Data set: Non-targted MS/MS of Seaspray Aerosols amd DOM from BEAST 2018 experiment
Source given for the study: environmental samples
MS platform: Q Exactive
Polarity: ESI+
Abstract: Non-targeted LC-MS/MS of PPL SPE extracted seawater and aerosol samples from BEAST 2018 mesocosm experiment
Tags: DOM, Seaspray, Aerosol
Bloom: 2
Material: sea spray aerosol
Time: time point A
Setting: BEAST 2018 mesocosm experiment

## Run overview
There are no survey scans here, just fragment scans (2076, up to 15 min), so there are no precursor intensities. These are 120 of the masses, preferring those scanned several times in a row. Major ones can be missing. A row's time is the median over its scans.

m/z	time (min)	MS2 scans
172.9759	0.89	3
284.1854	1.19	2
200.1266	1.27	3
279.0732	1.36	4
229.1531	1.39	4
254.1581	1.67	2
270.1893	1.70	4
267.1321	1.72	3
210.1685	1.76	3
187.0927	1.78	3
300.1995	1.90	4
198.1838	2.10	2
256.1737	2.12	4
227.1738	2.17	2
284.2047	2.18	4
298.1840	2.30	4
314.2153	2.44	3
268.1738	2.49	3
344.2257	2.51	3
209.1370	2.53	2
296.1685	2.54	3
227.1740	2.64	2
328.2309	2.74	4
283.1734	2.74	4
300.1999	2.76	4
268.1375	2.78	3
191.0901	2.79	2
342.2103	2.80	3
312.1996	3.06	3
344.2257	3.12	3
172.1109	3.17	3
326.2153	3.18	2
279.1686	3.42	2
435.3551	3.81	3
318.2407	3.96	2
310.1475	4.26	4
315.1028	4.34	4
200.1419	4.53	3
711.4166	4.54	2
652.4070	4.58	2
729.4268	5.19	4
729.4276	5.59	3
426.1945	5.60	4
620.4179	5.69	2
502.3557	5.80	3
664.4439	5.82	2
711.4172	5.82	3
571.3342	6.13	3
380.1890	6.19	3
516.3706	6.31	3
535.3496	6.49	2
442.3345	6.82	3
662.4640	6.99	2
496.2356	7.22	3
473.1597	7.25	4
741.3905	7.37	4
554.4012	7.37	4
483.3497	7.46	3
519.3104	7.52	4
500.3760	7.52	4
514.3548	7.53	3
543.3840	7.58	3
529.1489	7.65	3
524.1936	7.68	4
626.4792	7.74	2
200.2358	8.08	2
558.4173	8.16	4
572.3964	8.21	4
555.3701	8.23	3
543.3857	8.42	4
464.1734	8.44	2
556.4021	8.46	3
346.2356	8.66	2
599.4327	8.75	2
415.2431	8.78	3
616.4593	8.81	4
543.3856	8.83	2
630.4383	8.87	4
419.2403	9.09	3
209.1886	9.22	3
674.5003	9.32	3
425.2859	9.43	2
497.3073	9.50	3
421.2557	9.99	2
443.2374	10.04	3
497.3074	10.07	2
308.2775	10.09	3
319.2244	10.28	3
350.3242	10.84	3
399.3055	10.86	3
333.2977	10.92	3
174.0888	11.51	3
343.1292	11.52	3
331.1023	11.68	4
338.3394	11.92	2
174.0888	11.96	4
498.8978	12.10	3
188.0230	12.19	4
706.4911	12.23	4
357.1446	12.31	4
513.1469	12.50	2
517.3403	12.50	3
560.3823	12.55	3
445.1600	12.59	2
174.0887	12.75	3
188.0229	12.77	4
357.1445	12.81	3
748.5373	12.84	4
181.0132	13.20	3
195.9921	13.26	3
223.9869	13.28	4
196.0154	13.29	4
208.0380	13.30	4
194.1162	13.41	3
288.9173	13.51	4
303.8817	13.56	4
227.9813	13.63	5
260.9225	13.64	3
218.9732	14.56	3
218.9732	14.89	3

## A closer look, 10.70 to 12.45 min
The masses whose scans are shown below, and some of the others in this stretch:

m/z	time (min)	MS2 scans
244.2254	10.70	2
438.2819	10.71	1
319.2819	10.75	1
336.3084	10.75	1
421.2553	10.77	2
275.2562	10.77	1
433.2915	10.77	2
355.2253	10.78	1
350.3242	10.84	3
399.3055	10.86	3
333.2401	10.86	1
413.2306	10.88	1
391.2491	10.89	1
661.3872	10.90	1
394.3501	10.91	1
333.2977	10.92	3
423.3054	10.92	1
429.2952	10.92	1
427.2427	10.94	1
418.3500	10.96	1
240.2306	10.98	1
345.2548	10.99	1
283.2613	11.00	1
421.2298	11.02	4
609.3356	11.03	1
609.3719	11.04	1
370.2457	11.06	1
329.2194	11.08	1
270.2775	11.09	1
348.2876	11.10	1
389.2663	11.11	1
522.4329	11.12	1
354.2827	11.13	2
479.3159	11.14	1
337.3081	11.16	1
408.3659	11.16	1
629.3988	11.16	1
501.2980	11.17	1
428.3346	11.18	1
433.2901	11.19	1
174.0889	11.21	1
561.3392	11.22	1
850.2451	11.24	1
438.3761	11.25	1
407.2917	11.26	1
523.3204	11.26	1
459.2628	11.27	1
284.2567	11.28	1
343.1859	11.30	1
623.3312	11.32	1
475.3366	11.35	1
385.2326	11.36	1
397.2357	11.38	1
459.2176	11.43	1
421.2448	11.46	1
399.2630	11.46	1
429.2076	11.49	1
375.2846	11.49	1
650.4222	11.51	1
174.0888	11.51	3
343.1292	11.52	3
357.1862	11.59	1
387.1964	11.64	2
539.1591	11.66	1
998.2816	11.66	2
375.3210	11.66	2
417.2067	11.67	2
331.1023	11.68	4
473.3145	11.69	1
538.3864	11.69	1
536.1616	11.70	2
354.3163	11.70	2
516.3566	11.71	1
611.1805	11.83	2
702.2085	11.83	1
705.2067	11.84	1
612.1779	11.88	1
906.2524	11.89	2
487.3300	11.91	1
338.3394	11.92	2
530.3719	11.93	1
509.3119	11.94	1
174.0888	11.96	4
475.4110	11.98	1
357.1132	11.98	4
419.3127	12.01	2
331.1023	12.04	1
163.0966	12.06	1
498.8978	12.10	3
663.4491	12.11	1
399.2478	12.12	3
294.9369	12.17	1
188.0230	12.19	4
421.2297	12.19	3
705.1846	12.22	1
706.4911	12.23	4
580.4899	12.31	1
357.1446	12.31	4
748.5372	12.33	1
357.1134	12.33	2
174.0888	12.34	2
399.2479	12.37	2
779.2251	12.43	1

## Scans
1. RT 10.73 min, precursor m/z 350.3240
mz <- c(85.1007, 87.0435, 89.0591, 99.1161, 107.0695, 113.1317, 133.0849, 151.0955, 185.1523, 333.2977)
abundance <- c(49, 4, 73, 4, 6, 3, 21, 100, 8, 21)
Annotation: Tentatively 2-[2-(2-tridecoxyethoxy)ethoxy]ethanol, CCCCCCCCCCCCCOCCOCCOCCO or a related isomer (C19H40O4, [M+NH4]+). (p = 0.57). Likely class: Organooxygen compounds.
Assigned peaks: m/z 85.1007 C6H13+; m/z 87.0435 C4H7O2+; m/z 99.1161 C7H15+; m/z 107.0695 C4H11O3+; m/z 151.0955 C6H15O4+; m/z 185.1523 C11H21O2+; m/z 333.2977 C19H41O4+

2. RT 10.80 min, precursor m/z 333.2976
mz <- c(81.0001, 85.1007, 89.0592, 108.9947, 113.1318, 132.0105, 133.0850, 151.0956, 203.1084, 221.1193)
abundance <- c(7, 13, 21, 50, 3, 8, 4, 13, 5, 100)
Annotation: Elutes with scan 1, and the two masses fit one molecule, C19H40O4, as [M+NH4]+ there and [M+H]+ here. The ion is then C19H41O4+.

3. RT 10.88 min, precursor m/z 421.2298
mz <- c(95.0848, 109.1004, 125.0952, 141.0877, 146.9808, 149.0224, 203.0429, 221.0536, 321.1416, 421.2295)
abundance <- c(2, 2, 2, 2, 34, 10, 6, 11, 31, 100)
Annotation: Ion C18H39NaO7P+, likely [M+Na]+ of C18H39O7P; structure open. (p = 1.00). Likely class: Organic phosphoric acids and derivatives.
Structure candidates for C18H39O7P [M+Na]+, most likely first: Tri(butoxyethyl)phosphate, CCCCOCCOP(=O)(OCCOCCCC)OCCOCCCC (0.32); tris(6-hydroxyhexyl) phosphate, O=P(OCCCCCCO)(OCCCCCCO)OCCCCCCO (0.06); tris[2-(2-methylpropoxy)ethyl] phosphate, CC(C)COCCOP(=O)(OCCOCC(C)C)OCCOCC(C)C (0.05); other (0.57)
Assigned peaks: m/z 95.0848 C7H11+; m/z 109.1004 C8H13+; m/z 125.0952 C8H13O+; m/z 141.0877 C6H14NaO2+; m/z 146.9808 C2H5NaO4P+; m/z 203.0429 C6H13NaO4P+; m/z 221.0536 C6H15NaO5P+; m/z 321.1416 C12H27NaO6P+; m/z 421.2295 precursor

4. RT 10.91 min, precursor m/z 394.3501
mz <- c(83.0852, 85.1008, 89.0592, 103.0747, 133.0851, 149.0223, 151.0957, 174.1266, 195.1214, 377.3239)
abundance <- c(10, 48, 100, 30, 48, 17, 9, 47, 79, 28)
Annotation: Ion C21H48NO5+, likely [M+NH4]+ of C21H44O5; structure open. (p = 0.91). Likely class: Organooxygen compounds. A better scan would help confirm this.
Structure candidates for C21H44O5 [M+NH4]+, most likely first: 2-[2-[2-(2-tridecoxyethoxy)ethoxy]ethoxy]ethanol, CCCCCCCCCCCCCOCCOCCOCCOCCO (0.12); 2-[2-[2-(2-tridecan-7-yloxyethoxy)ethoxy]ethoxy]ethanol, CCCCCCC(CCCCCC)OCCOCCOCCOCCO (0.06); CCCCCCCCCCCC(C)OCCOCCOCCOCCO (in silico) (0.04); other (0.78)
Assigned peaks: m/z 83.0852 C6H11+; m/z 85.1008 C6H13+; m/z 103.0747 C5H11O2+; m/z 151.0957 C6H15O4+; m/z 195.1214 C8H19O5+; m/z 377.3239 C21H45O5+

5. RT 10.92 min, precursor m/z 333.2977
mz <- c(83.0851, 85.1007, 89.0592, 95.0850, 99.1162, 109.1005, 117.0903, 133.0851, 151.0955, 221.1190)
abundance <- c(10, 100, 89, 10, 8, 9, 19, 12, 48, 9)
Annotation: Comes out with scan 1, and the two masses fit one molecule, C19H40O4, as [M+NH4]+ there and [M+H]+ here. So this ion is probably C19H41O4+.
Structure candidates for C19H40O4 [M+H]+, most likely first: 1-[1-(1-decoxypropan-2-yloxy)propan-2-yloxy]propan-2-ol, CCCCCCCCCCOCC(C)OCC(C)OCC(C)O (0.26); 2-[2-(2-tridecoxyethoxy)ethoxy]ethanol, CCCCCCCCCCCCCOCCOCCOCCO (0.11); CC(CO)OCC(C)OCC(C)OC(C)(C)C(C)CC(C)(C)C (0.03); other (0.60)
Assigned peaks: m/z 83.0851 C6H11+; m/z 85.1007 C6H13+; m/z 95.0850 C7H11+; m/z 99.1162 C7H15+; m/z 109.1005 C8H13+; m/z 117.0903 C6H13O2+; m/z 151.0955 C6H15O4+

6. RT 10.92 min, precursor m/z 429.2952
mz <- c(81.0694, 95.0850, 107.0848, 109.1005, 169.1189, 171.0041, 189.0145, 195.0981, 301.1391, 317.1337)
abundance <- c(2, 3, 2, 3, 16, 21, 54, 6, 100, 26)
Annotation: Tentative formulas, best first: C25H42NaO4+, score 0.17.

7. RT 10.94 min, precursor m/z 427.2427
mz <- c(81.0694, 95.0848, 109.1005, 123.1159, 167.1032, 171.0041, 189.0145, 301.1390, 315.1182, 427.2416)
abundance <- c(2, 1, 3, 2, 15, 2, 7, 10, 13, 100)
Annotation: Ion C24H36NaO5+, likely [M+Na]+ of C24H36O5; structure open. (p = 0.95). Likely class: Benzene and substituted derivatives.
Structure candidates for C24H36O5 [M+Na]+, most likely first: CCCCC(CC)COC(=O)c1ccccc1C(=O)OCC(CC)CCC(C)=O (in silico) (0.08); 2-O-octanoyl 1-O-octyl benzene-1,2-dicarboxylate, CCCCCCCCOC(=O)c1ccccc1C(=O)OC(=O)CCCCCCC (0.05); other (0.87)
Assigned peaks: m/z 81.0694 C6H9+; m/z 95.0848 C7H11+; m/z 109.1005 C8H13+; m/z 123.1159 C9H15+; m/z 167.1032 C8H16NaO2+; m/z 189.0145 C8H6NaO4+; m/z 301.1390 C16H22NaO4+; m/z 315.1182 C16H20NaO5+; m/z 427.2416 precursor

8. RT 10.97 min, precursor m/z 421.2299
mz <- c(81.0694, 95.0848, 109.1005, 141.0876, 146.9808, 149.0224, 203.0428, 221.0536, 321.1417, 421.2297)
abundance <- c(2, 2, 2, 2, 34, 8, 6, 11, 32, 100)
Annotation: Level 3: C18H39O7P | [M+Na]+ | Tri(butoxyethyl)phosphate or isomer | CCCCOCCOP(=O)(OCCOCCCC)OCCOCCCC. (Organic acids and derivatives / Organic phosphoric acids and derivatives).
Assigned peaks: m/z 141.0876 C6H14NaO2+; m/z 146.9808 C2H5NaO4P+; m/z 203.0428 C6H13NaO4P+; m/z 221.0536 C6H15NaO5P+; m/z 321.1417 C12H27NaO6P+; m/z 421.2297 precursor

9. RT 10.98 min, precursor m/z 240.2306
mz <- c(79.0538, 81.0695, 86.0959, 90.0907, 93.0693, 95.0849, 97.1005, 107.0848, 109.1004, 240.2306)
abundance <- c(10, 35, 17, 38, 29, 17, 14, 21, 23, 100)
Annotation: The ion is C15H30NO+. (p = 0.99).
Assigned peaks: m/z 79.0538 C6H7+; m/z 81.0695 C6H9+; m/z 86.0959 C5H12N+; m/z 90.0907 C4H12NO+; m/z 93.0693 C7H9+; m/z 95.0849 C7H11+; m/z 97.1005 C7H13+; m/z 107.0848 C8H11+; m/z 109.1004 C8H13+; m/z 240.2306 precursor

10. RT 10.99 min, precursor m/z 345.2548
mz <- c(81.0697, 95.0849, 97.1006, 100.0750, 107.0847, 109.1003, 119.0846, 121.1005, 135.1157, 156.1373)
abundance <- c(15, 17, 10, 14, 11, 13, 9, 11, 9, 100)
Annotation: Fragments with one fitting formula: 156.1373 C9H18NO+, 135.1157 C10H15+, 121.1005 C9H13+, 119.0846 C9H11+, 109.1003 C8H13+, 107.0847 C8H11+, 100.0750 C5H10NO+, 97.1006 C7H13+, 95.0849 C7H11+, 81.0697 C6H9+.

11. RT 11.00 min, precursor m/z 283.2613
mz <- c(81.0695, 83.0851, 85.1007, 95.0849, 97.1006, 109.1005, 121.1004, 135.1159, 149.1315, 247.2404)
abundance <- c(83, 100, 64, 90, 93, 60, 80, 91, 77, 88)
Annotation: The ion is C18H35O2+. (p = 1.00).
Assigned peaks: m/z 81.0695 C6H9+; m/z 83.0851 C6H11+; m/z 85.1007 C6H13+; m/z 95.0849 C7H11+; m/z 97.1006 C7H13+; m/z 109.1005 C8H13+; m/z 121.1004 C9H13+; m/z 135.1159 C10H15+; m/z 149.1315 C11H17+; m/z 247.2404 C18H31+

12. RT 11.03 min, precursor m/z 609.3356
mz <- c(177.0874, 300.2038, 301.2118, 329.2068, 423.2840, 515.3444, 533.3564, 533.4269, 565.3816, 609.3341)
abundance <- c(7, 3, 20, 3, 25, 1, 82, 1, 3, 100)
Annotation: Likely Cc1cc(CCC(=O)OCCOCCOCCOC(=O)CCc2cc(C)c(O)c(C(C)(C)C)c2)cc(C(C)(C)C)c1O (C34H50O8, [M+Na]+). (p = 0.79). Likely class: Benzene and substituted derivatives. Another ion of the same compound would help confirm this.
Assigned peaks: m/z 177.0874 C9H14NaO2+; m/z 301.2118 C18H30NaO2+; m/z 423.2840 C26H40NaO3+; m/z 609.3341 precursor

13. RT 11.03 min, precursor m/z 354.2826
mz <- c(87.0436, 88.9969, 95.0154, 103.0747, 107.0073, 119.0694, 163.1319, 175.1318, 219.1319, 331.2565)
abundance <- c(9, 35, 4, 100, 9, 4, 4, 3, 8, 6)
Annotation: Tentative composition C17H40NO6+. The call may need more than this one scan. (p = 0.64).
Assigned peaks: m/z 87.0436 C4H7O2+; m/z 103.0747 C5H11O2+; m/z 119.0694 C5H11O3+

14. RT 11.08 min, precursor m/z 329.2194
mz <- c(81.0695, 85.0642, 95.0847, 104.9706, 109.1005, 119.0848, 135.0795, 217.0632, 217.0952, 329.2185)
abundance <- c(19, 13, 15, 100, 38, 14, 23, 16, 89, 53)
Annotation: Tentative composition C16H35NaO3P+. (p = 0.61).
Structure candidates for C16H35O3P [M+Na]+, most likely first: bis(2-ethylhexyl) hydrogen phosphite, CCCCC(CC)COP(O)OCC(CC)CCCC (0.25); CCCCCCCCO[PH](=O)OCCCCCCCC (0.12); other (0.63)
Assigned peaks: m/z 81.0695 C6H9+; m/z 95.0847 C7H11+; m/z 104.9706 H3NaO3P+; m/z 109.1005 C8H13+; m/z 119.0848 C9H11+; m/z 217.0952 C8H19NaO3P+; m/z 329.2185 precursor

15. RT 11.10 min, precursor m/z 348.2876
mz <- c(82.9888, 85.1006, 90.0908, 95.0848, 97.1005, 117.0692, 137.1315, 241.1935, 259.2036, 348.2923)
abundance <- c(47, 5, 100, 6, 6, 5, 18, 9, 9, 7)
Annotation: Tentative composition C22H38NO2+. (p = 0.84).
Assigned peaks: m/z 85.1006 C6H13+; m/z 90.0908 C4H12NO+; m/z 95.0848 C7H11+; m/z 97.1005 C7H13+; m/z 117.0692 C9H9+; m/z 137.1315 C10H17+; m/z 259.2036 C18H27O+

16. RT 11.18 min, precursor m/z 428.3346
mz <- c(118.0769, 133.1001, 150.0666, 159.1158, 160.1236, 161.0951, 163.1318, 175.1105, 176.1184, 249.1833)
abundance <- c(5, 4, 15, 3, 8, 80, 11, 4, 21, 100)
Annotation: Fragments with one fitting formula: 163.1318 C8H19O3+. Tentative formulas, best first: C24H46NO5+, score 0.46.

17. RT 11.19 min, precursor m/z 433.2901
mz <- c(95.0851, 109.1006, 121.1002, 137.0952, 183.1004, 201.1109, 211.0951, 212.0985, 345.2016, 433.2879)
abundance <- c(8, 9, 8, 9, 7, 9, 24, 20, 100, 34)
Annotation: Fragments with one fitting formula: 137.0952 C9H13O+, 121.1002 C9H13+, 109.1006 C8H13+, 95.0851 C7H11+. Tentative formulas, best first: C24H42NaO5+, score 0.15.

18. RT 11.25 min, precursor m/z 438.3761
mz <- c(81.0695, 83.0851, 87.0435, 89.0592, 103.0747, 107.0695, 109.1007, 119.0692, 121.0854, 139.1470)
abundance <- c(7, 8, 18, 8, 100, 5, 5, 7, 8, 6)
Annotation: Fragments with one fitting formula: 139.1470 C10H19+, 121.0854 C5H13O3+, 119.0692 C5H11O3+, 107.0695 C4H11O3+, 103.0747 C5H11O2+, 89.0592 C4H9O2+, 87.0435 C4H7O2+, 83.0851 C6H11+, 81.0695 C6H9+.

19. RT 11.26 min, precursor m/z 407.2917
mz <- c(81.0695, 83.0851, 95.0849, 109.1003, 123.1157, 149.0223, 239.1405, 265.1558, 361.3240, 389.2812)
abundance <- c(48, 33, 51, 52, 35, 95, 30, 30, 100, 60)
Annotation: Tentative composition C28H39O2+. (p = 0.82).
Assigned peaks: m/z 81.0695 C6H9+; m/z 83.0851 C6H11+; m/z 95.0849 C7H11+; m/z 109.1003 C8H13+; m/z 123.1157 C9H15+; m/z 239.1405 C17H19O+; m/z 389.2812 C28H37O+

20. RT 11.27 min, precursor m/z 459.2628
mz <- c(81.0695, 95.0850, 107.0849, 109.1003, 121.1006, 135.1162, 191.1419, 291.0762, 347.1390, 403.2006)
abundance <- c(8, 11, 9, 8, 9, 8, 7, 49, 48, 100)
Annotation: Mass differences fit C4H8 to 403.2006. Tentative formulas, best first: C27H40O4P+, score 0.75. If right, neutral C27H39O4P, [M+H]+. If C27H40O4P+: fragments: 403.2006 C23H32O4P+, 347.1390 C19H24O4P+, 291.0762 C15H16O4P+, 191.1419 C13H19O+, 135.1162 C10H15+, 121.1006 C9H13+, 109.1003 C8H13+, 107.0849 C8H11+, 95.0850 C7H11+, 81.0695 C6H9+.

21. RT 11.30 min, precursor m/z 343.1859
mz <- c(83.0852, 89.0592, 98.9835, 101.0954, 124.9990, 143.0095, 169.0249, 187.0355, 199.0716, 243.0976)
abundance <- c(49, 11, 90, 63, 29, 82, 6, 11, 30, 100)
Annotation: Tentatively bis(2-butoxyethyl) 2-hydroxyethyl phosphate, CCCCOCCOP(=O)(OCCO)OCCOCCCC or a related isomer (C14H31O7P, [M+H]+). (p = 0.52). Likely class: Organic phosphoric acids and derivatives.
Structure candidates for C14H31O7P [M+H]+, most likely first: bis(2-butoxyethyl) 2-hydroxyethyl phosphate, CCCCOCCOP(=O)(OCCO)OCCOCCCC (0.37); CCCCOCCOCCOP(=O)(O)OCCOCCCC (in silico) (0.05); other (0.58)
Assigned peaks: m/z 83.0852 C6H11+; m/z 89.0592 C4H9O2+; m/z 98.9835 H4O4P+; m/z 101.0954 C6H13O+; m/z 124.9990 C2H6O4P+; m/z 143.0095 C2H8O5P+; m/z 169.0249 C4H10O5P+; m/z 187.0355 C4H12O6P+; m/z 199.0716 C6H16O5P+; m/z 243.0976 C8H20O6P+

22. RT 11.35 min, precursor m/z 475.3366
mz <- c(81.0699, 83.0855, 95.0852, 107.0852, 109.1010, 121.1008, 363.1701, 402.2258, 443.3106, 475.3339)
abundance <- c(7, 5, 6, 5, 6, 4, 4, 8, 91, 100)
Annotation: Mass differences fit CH4O to 443.3106. Fragments with one fitting formula: 107.0852 C8H11+, 95.0852 C7H11+.

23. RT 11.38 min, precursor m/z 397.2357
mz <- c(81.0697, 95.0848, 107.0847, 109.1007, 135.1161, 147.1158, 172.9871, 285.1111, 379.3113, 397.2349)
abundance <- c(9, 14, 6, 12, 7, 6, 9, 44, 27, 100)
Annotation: Fragments with one fitting formula: 147.1158 C11H15+, 135.1161 C10H15+, 109.1007 C8H13+, 107.0847 C8H11+, 95.0848 C7H11+, 81.0697 C6H9+.

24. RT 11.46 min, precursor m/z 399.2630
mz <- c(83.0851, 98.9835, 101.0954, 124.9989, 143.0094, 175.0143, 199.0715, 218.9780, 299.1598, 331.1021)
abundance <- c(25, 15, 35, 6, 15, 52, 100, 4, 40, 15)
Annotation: Ion C22H40O4P+, likely [M+H]+ of C22H39O4P; structure open. Much of the strong signal is not assigned to this ion.

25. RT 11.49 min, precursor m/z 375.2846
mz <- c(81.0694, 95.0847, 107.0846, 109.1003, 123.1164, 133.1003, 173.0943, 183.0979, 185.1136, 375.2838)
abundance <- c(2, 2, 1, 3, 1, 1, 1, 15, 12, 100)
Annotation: Fragments with one fitting formula: 133.1003 C10H13+, 123.1164 C9H15+, 109.1003 C8H13+, 107.0846 C8H11+, 95.0847 C7H11+, 81.0694 C6H9+. Tentative formulas, best first: C22H40NaO3+, score 0.26.

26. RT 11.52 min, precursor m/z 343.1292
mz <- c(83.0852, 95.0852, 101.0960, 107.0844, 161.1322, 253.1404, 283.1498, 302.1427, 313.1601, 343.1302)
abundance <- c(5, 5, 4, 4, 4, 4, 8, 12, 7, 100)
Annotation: Fragments with one fitting formula: 107.0844 C8H11+, 95.0852 C7H11+, 83.0852 C6H11+.

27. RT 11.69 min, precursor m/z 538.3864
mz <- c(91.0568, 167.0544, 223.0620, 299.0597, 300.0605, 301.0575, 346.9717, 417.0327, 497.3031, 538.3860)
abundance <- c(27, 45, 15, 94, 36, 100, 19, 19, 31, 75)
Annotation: No annotation.

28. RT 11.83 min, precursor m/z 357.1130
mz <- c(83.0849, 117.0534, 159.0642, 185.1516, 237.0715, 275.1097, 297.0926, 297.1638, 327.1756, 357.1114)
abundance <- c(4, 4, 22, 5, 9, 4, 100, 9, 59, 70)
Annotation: Ion C14H22NaO9+, likely [M+Na]+ of C14H22O9; structure open. (p = 0.99).
Structure candidates for C14H22O9 [M+Na]+, most likely first: [2-acetyloxy-3-(2,3-diacetyloxypropoxy)propyl] acetate, CC(=O)OCC(COCC(COC(C)=O)OC(C)=O)OC(C)=O (0.37); CC(=O)OCC(COC(C)=O)OC(COC(C)=O)COC(C)=O (0.12); CC(=O)OCC(COC(C)=O)OCC(COC(C)=O)OC(C)=O (0.09); CC(=O)OC(OC(C)=O)C(C)OC(C)C(OC(C)=O)OC(C)=O (0.03); other (0.39)
Assigned peaks: m/z 83.0849 C6H11+; m/z 117.0534 C5H9O3+; m/z 159.0642 C7H11O4+; m/z 185.1516 C11H21O2+; m/z 237.0715 C10H14NaO5+; m/z 297.0926 C12H18NaO7+; m/z 357.1114 precursor

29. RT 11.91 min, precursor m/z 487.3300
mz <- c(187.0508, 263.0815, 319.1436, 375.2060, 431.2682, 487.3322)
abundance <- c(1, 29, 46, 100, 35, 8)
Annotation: Ion C30H48O3P+, likely [M+H]+ of C30H47O3P; structure open. (p = 0.98).
Structure candidates for C30H47O3P [M+H]+, most likely first: CCP(=O)(Oc1ccc(C(C)(C)C)cc1C(C)(C)C)Oc1ccc(C(C)(C)C)cc1C(C)(C)C (in silico) (0.08); bis(2,4-ditert-butyl-6-methylphenyl) hydrogen phosphite, Cc1cc(C(C)(C)C)cc(C(C)(C)C)c1OP(O)Oc1c(C)cc(C(C)(C)C)cc1C(C)(C)C (0.06); bis(2,4-ditert-butylphenyl) ethyl phosphite, CCOP(Oc1ccc(C(C)(C)C)cc1C(C)(C)C)Oc1ccc(C(C)(C)C)cc1C(C)(C)C (0.04); bis(2,6-ditert-butyl-4-methylphenyl) hydrogen phosphite, Cc1cc(C(C)(C)C)c(OP(O)Oc2c(C(C)(C)C)cc(C)cc2C(C)(C)C)c(C(C)(C)C)c1 (0.04); other (0.78)
Assigned peaks: m/z 263.0815 C14H16O3P+; m/z 319.1436 C18H24O3P+; m/z 375.2060 C22H32O3P+; m/z 431.2682 C26H40O3P+; m/z 487.3322 precursor

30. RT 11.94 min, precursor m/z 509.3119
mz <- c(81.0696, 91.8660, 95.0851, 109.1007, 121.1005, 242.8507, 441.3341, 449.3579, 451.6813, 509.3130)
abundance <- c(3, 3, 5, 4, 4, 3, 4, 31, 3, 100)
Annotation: Elutes with scan 29, and together they fit one molecule, C30H47O3P, as [M+H]+ there and [M+Na]+ here. So this ion is probably C30H47NaO3P+.

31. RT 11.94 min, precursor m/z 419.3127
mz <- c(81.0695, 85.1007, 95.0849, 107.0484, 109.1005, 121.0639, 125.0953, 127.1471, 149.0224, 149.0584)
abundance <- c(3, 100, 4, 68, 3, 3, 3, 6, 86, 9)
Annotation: The ion is C26H43O4+. (p = 1.00). Likely class: Benzene and substituted derivatives.
Assigned peaks: m/z 85.1007 C6H13+; m/z 107.0484 C7H7O+; m/z 127.1471 C9H19+; m/z 149.0224 C8H5O3+; m/z 149.0584 C9H9O2+

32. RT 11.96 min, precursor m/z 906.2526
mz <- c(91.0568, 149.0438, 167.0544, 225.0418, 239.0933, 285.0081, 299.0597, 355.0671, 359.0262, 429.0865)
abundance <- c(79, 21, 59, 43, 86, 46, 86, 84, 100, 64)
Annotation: Likely siloxane background ion. (p = 0.95)

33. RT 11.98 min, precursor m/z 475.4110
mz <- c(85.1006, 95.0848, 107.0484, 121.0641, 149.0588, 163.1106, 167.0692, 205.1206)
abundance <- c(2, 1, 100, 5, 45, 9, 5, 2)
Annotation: Likely octadecyl 3-(3-tert-butyl-4-hydroxyphenyl)propanoate, CCCCCCCCCCCCCCCCCCOC(=O)CCc1ccc(O)c(C(C)(C)C)c1 or a close isomer (C31H54O3, [M+H]+). (p = 0.71). Likely class: Fatty Acyls.
Assigned peaks: m/z 107.0484 C7H7O+; m/z 121.0641 C8H9O+; m/z 149.0588 C9H9O2+; m/z 163.1106 C11H15O+; m/z 167.0692 C9H11O3+

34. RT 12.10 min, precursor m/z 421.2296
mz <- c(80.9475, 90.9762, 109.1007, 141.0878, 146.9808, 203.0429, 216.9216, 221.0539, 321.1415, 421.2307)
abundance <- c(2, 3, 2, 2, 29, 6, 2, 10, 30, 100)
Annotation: Ion C18H39NaO7P+, likely [M+Na]+ of C18H39O7P; structure open. (p = 0.97). Likely class: Organic phosphoric acids and derivatives.
Structure candidates for C18H39O7P [M+Na]+, most likely first: Tri(butoxyethyl)phosphate, CCCCOCCOP(=O)(OCCOCCCC)OCCOCCCC (0.17); other (0.83)
Assigned peaks: m/z 109.1007 C8H13+; m/z 141.0878 C6H14NaO2+; m/z 146.9808 C2H5NaO4P+; m/z 203.0429 C6H13NaO4P+; m/z 221.0539 C6H15NaO5P+; m/z 321.1415 C12H27NaO6P+; m/z 421.2307 precursor

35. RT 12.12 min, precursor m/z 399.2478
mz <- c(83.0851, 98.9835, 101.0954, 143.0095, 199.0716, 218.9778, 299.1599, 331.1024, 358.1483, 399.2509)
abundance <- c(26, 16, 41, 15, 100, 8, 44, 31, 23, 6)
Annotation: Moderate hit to Tri(butoxyethyl)phosphate, C(CC)COCCOP(=O)(OCCOCCCC)OCCOCCCC; C18H39O7P as [M+H]+. The formula is firmer than the structure.
Assigned peaks: m/z 83.0851 C6H11+; m/z 98.9835 H4O4P+; m/z 101.0954 C6H13O+; m/z 143.0095 C2H8O5P+; m/z 199.0716 C6H16O5P+; m/z 299.1599 C12H28O6P+; m/z 399.2509 precursor

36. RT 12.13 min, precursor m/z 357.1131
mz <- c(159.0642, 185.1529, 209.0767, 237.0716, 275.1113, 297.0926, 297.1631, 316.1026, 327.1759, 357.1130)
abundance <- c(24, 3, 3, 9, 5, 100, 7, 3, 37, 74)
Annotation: Ion C14H22NaO9+, likely [M+Na]+ of C14H22O9; structure open. (p = 1.00).
Structure candidates for C14H22O9 [M+Na]+, most likely first: [2-acetyloxy-3-(2,3-diacetyloxypropoxy)propyl] acetate, CC(=O)OCC(COCC(COC(C)=O)OC(C)=O)OC(C)=O (0.37); CC(=O)OCC(COC(C)=O)OC(COC(C)=O)COC(C)=O (0.12); CC(=O)OCC(COC(C)=O)OCC(COC(C)=O)OC(C)=O (0.09); CC(=O)OC(OC(C)=O)C(C)OC(C)C(OC(C)=O)OC(C)=O (0.03); other (0.39)
Assigned peaks: m/z 159.0642 C7H11O4+; m/z 237.0716 C10H14NaO5+; m/z 275.1113 C12H19O7+; m/z 297.0926 C12H18NaO7+; m/z 357.1130 precursor

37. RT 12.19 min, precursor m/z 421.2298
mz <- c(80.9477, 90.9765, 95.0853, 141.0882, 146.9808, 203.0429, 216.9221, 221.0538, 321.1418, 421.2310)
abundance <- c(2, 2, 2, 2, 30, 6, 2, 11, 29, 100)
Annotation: Ion C18H39NaO7P+, likely [M+Na]+ of C18H39O7P; structure open. (p = 0.98).
Structure candidates for C18H39O7P [M+Na]+, most likely first: Tri(butoxyethyl)phosphate, CCCCOCCOP(=O)(OCCOCCCC)OCCOCCCC (0.17); other (0.83)
Assigned peaks: m/z 95.0853 C7H11+; m/z 141.0882 C6H14NaO2+; m/z 146.9808 C2H5NaO4P+; m/z 203.0429 C6H13NaO4P+; m/z 221.0538 C6H15NaO5P+; m/z 321.1418 C12H27NaO6P+; m/z 421.2310 precursor

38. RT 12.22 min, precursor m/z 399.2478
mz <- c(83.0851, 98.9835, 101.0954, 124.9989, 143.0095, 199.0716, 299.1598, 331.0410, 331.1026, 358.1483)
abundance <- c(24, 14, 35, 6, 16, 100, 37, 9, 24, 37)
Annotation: C18H39O7P, seen as [M+H]+; assigned to Tri(butoxyethyl)phosphate, CCCCOCCOP(=O)(OCCOCCCC)OCCOCCCC. (p = 0.91).
Structure candidates for C18H39O7P [M+H]+, most likely first: Tri(butoxyethyl)phosphate, CCCCOCCOP(=O)(OCCOCCCC)OCCOCCCC (0.91); other (0.09)
Assigned peaks: m/z 83.0851 C6H11+; m/z 98.9835 H4O4P+; m/z 101.0954 C6H13O+ (piece *CCOCCCC); m/z 124.9989 C2H6O4P+; m/z 143.0095 C2H8O5P+; m/z 199.0716 C6H16O5P+; m/z 299.1598 C12H28O6P+ (piece *OP(=O)(OCCOCCCC)OCCOCCCC)

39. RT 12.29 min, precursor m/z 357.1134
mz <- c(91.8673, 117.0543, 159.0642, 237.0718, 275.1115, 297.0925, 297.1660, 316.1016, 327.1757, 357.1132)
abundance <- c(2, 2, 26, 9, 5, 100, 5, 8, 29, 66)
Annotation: Ion C14H22NaO9+, likely [M+Na]+ of C14H22O9; structure open. (p = 1.00).
Structure candidates for C14H22O9 [M+Na]+, most likely first: [2-acetyloxy-3-(2,3-diacetyloxypropoxy)propyl] acetate, CC(=O)OCC(COCC(COC(C)=O)OC(C)=O)OC(C)=O (0.37); CC(=O)OCC(COC(C)=O)OC(COC(C)=O)COC(C)=O (0.12); CC(=O)OCC(COC(C)=O)OCC(COC(C)=O)OC(C)=O (0.09); CC(=O)OC(OC(C)=O)C(C)OC(C)C(OC(C)=O)OC(C)=O (0.03); other (0.39)
Assigned peaks: m/z 159.0642 C7H11O4+; m/z 237.0718 C10H14NaO5+; m/z 275.1115 C12H19O7+; m/z 297.0925 C12H18NaO7+; m/z 357.1132 precursor

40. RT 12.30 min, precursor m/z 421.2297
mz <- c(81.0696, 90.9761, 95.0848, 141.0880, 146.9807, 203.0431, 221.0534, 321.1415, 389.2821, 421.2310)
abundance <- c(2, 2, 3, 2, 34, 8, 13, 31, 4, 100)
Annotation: Ion C18H39NaO7P+, likely [M+Na]+ of C18H39O7P; structure open. (p = 0.96). Likely class: Organic phosphoric acids and derivatives.
Structure candidates for C18H39O7P [M+Na]+, most likely first: Tri(butoxyethyl)phosphate, CCCCOCCOP(=O)(OCCOCCCC)OCCOCCCC (0.17); other (0.83)
Assigned peaks: m/z 81.0696 C6H9+; m/z 95.0848 C7H11+; m/z 141.0880 C6H14NaO2+; m/z 146.9807 C2H5NaO4P+; m/z 203.0431 C6H13NaO4P+; m/z 221.0534 C6H15NaO5P+; m/z 321.1415 C12H27NaO6P+; m/z 421.2310 precursor

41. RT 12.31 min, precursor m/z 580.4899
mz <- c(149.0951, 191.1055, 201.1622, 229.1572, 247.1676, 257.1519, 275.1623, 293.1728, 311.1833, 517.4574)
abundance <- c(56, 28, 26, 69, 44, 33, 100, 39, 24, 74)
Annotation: Ion C35H66NO5+, likely [M+NH4]+ of C35H62O5; structure open. (p = 0.98).
Assigned peaks: m/z 149.0951 C10H13O+; m/z 191.1055 C12H15O2+; m/z 201.1622 C15H21+; m/z 229.1572 C16H21O+; m/z 247.1676 C16H23O2+; m/z 257.1519 C17H21O2+; m/z 275.1623 C17H23O3+; m/z 293.1728 C17H25O4+; m/z 311.1833 C17H27O5+; m/z 517.4574 C34H61O3+

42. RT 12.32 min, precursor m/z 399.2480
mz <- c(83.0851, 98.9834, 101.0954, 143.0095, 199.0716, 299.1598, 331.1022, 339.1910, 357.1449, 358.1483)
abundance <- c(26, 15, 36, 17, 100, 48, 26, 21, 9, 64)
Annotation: Likely Tri(butoxyethyl)phosphate, CCCCOCCOP(=O)(OCCOCCCC)OCCOCCCC (C18H39O7P, [M+H]+). (p = 0.90). Likely class: Organic phosphoric acids and derivatives.
Structure candidates for C18H39O7P [M+H]+, most likely first: Tri(butoxyethyl)phosphate, CCCCOCCOP(=O)(OCCOCCCC)OCCOCCCC (0.90); other (0.10)
Assigned peaks: m/z 83.0851 C6H11+; m/z 98.9834 H4O4P+; m/z 101.0954 C6H13O+ (piece *CCOCCCC); m/z 143.0095 C2H8O5P+; m/z 199.0716 C6H16O5P+; m/z 299.1598 C12H28O6P+ (piece *OP(=O)(OCCOCCCC)OCCOCCCC); m/z 339.1910 C15H32O6P+

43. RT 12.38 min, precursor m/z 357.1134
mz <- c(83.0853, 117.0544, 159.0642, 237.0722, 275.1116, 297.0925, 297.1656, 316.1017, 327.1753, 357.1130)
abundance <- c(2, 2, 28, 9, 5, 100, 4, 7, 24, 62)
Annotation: Ion C14H22NaO9+, likely [M+Na]+ of C14H22O9; structure open. (p = 1.00).
Structure candidates for C14H22O9 [M+Na]+, most likely first: [2-acetyloxy-3-(2,3-diacetyloxypropoxy)propyl] acetate, CC(=O)OCC(COCC(COC(C)=O)OC(C)=O)OC(C)=O (0.37); CC(=O)OCC(COC(C)=O)OC(COC(C)=O)COC(C)=O (0.12); CC(=O)OCC(COC(C)=O)OCC(COC(C)=O)OC(C)=O (0.09); CC(=O)OC(OC(C)=O)C(C)OC(C)C(OC(C)=O)OC(C)=O (0.03); other (0.39)
Assigned peaks: m/z 159.0642 C7H11O4+; m/z 237.0722 C10H14NaO5+; m/z 275.1116 C12H19O7+; m/z 297.0925 C12H18NaO7+; m/z 357.1130 precursor

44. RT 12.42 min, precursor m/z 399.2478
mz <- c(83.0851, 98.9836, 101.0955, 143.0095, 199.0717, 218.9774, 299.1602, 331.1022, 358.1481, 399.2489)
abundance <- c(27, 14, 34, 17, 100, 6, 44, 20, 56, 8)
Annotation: C18H39O7P, seen as [M+H]+; assigned to Tri(butoxyethyl)phosphate, CCCCOCCOP(=O)(OCCOCCCC)OCCOCCCC. (p = 0.91).
Structure candidates for C18H39O7P [M+H]+, most likely first: Tri(butoxyethyl)phosphate, CCCCOCCOP(=O)(OCCOCCCC)OCCOCCCC (0.91); other (0.09)
Assigned peaks: m/z 83.0851 C6H11+; m/z 98.9836 H4O4P+; m/z 101.0955 C6H13O+ (piece *CCOCCCC); m/z 143.0095 C2H8O5P+; m/z 199.0717 C6H16O5P+; m/z 299.1602 C12H28O6P+ (piece *OP(=O)(OCCOCCCC)OCCOCCCC); m/z 399.2489 precursor

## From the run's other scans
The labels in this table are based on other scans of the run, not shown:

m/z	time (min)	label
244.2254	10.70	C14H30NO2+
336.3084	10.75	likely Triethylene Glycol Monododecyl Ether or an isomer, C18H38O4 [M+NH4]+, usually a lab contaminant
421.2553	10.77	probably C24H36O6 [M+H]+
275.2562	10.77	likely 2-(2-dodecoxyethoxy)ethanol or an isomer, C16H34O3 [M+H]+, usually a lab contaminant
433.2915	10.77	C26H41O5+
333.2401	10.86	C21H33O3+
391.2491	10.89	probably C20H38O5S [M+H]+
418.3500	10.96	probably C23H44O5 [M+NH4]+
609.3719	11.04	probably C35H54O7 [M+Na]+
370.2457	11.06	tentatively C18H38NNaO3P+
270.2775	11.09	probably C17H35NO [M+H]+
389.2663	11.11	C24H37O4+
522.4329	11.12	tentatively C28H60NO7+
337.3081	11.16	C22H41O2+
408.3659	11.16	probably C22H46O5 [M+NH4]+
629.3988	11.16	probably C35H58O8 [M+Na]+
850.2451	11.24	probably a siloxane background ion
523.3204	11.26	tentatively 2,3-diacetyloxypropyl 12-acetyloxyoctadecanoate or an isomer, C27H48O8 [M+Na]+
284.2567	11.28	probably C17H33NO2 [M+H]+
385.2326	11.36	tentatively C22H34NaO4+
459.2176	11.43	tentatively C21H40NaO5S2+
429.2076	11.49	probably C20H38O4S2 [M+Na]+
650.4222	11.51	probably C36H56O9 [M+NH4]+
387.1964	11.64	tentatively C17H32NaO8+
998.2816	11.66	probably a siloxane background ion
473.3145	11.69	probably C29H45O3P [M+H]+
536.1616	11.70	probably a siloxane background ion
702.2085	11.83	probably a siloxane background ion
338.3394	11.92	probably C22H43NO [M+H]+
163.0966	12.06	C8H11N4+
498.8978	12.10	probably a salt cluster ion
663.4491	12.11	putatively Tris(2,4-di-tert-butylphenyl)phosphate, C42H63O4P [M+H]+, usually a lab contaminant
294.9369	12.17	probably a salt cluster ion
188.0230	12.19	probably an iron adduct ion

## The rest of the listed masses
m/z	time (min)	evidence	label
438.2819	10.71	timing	probably [M+NH4]+ of the molecule that gives 421.2553 (C24H36O6)
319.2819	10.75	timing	probably [M+H]+ of the molecule that gives 336.3084 (likely Triethylene Glycol Monododecyl Ether or an isomer), usually a lab contaminant
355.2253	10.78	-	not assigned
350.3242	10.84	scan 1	tentatively 2-[2-(2-tridecoxyethoxy)ethoxy]ethanol or an isomer, C19H40O4 [M+NH4]+, usually a lab contaminant
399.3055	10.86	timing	probably [M+Na]+ of the molecule that gives 394.3501 (C21H44O5)
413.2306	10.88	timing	probably [M+Na]+ of the molecule that gives 391.2491 (C20H38O5S)
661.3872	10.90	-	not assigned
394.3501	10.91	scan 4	probably C21H44O5 [M+NH4]+
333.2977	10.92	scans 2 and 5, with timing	probably [M+H]+ of the molecule that gives 350.3242 (tentatively 2-[2-(2-tridecoxyethoxy)ethoxy]ethanol or an isomer), usually a lab contaminant
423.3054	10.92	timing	probably [M+Na]+ of the molecule that gives 418.3500 (C23H44O5)
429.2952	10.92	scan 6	not assigned
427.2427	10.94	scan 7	probably C24H36O5 [M+Na]+
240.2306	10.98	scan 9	C15H30NO+
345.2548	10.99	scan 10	not assigned
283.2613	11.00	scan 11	C18H35O2+
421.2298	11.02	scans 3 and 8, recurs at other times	tentatively Tri(butoxyethyl)phosphate or an isomer, C18H39O7P [M+Na]+, usually a lab contaminant (perhaps background, or a peak's tail)
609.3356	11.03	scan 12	likely Cc1cc(CCC(=O)OCCOCCOCCOC(=O)CCc2cc(C)c(O)c(C(C)(C)C)c2)cc(C(C)(C)C)c1O, C34H50O8 [M+Na]+, usually a lab contaminant
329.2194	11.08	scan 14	tentatively C16H35NaO3P+
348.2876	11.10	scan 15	tentatively C22H38NO2+
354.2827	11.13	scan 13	tentatively C17H40NO6+
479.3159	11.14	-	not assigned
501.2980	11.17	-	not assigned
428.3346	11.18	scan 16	not assigned
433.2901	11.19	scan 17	not assigned
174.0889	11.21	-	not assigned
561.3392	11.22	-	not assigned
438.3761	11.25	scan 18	not assigned
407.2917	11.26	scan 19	tentatively C28H39O2+
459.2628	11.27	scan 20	not assigned
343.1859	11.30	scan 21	tentatively bis(2-butoxyethyl) 2-hydroxyethyl phosphate or an isomer, C14H31O7P [M+H]+, usually a lab contaminant
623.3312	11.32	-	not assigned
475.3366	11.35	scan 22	not assigned
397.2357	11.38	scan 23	not assigned
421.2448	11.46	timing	probably [M+Na]+ of the molecule that gives 399.2630 (C22H39O4P)
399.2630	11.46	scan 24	probably C22H39O4P [M+H]+ (the spectrum may be mixed)
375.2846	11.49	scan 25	not assigned
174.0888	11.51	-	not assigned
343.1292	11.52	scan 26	not assigned
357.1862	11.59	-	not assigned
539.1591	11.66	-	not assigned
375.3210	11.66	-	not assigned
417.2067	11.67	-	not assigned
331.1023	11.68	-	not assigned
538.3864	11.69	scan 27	not assigned
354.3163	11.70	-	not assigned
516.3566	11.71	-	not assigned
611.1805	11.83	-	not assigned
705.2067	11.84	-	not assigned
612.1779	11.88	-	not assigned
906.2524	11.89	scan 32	probably a siloxane background ion
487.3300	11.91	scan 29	probably C30H47O3P [M+H]+
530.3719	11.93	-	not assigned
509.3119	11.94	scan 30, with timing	probably [M+Na]+ of the molecule that gives 487.3300 (C30H47O3P)
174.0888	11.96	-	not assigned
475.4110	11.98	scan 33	likely octadecyl 3-(3-tert-butyl-4-hydroxyphenyl)propanoate or an isomer, C31H54O3 [M+H]+, usually a lab contaminant
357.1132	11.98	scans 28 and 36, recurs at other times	probably C14H22O9 [M+Na]+ (perhaps background, or a peak's tail)
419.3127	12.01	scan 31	C26H43O4+
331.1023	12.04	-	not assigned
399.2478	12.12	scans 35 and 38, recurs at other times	Tri(butoxyethyl)phosphate, C18H39O7P [M+H]+, usually a lab contaminant (perhaps background, or a peak's tail)
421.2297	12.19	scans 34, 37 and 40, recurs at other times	probably C18H39O7P [M+Na]+ (perhaps background, or a peak's tail)
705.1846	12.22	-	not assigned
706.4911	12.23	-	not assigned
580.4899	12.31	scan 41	probably C35H62O5 [M+NH4]+
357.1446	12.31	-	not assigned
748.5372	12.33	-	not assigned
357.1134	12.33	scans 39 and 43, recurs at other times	probably C14H22O9 [M+Na]+ (perhaps background, or a peak's tail)
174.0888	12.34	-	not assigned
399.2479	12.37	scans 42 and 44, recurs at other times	likely Tri(butoxyethyl)phosphate, C18H39O7P [M+H]+, usually a lab contaminant (perhaps background, or a peak's tail)
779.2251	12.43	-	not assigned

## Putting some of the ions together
- At 10.75 min, 2 masses probably come from one molecule, likely Triethylene Glycol Monododecyl Ether or an isomer (C18H38O4), usually a lab contaminant: 336.3084 [M+NH4]+ and 319.2819 [M+H]+.
- At 10.77 min, 2 masses probably come from one molecule, C24H36O6: 421.2553 [M+H]+ and 438.2819 [M+NH4]+.
- At 10.84 min, 2 masses probably come from one molecule, tentatively 2-[2-(2-tridecoxyethoxy)ethoxy]ethanol or an isomer (C19H40O4), usually a lab contaminant: 350.3242 [M+NH4]+ and 333.2977 [M+H]+.
- At 10.89 min, 2 masses probably come from one molecule, C20H38O5S: 391.2491 [M+H]+ and 413.2306 [M+Na]+.
- At 10.91 min, 2 masses probably come from one molecule, C21H44O5: 394.3501 [M+NH4]+ and 399.3055 [M+Na]+.
- At 10.96 min, 2 masses probably come from one molecule, C23H44O5: 418.3500 [M+NH4]+ and 423.3054 [M+Na]+.
- At 11.46 min, 2 masses probably come from one molecule, C22H39O4P: 399.2630 [M+H]+ and 421.2448 [M+Na]+.
- At 11.91 min, 2 masses probably come from one molecule, C30H47O3P: 487.3300 [M+H]+ and 509.3119 [M+Na]+.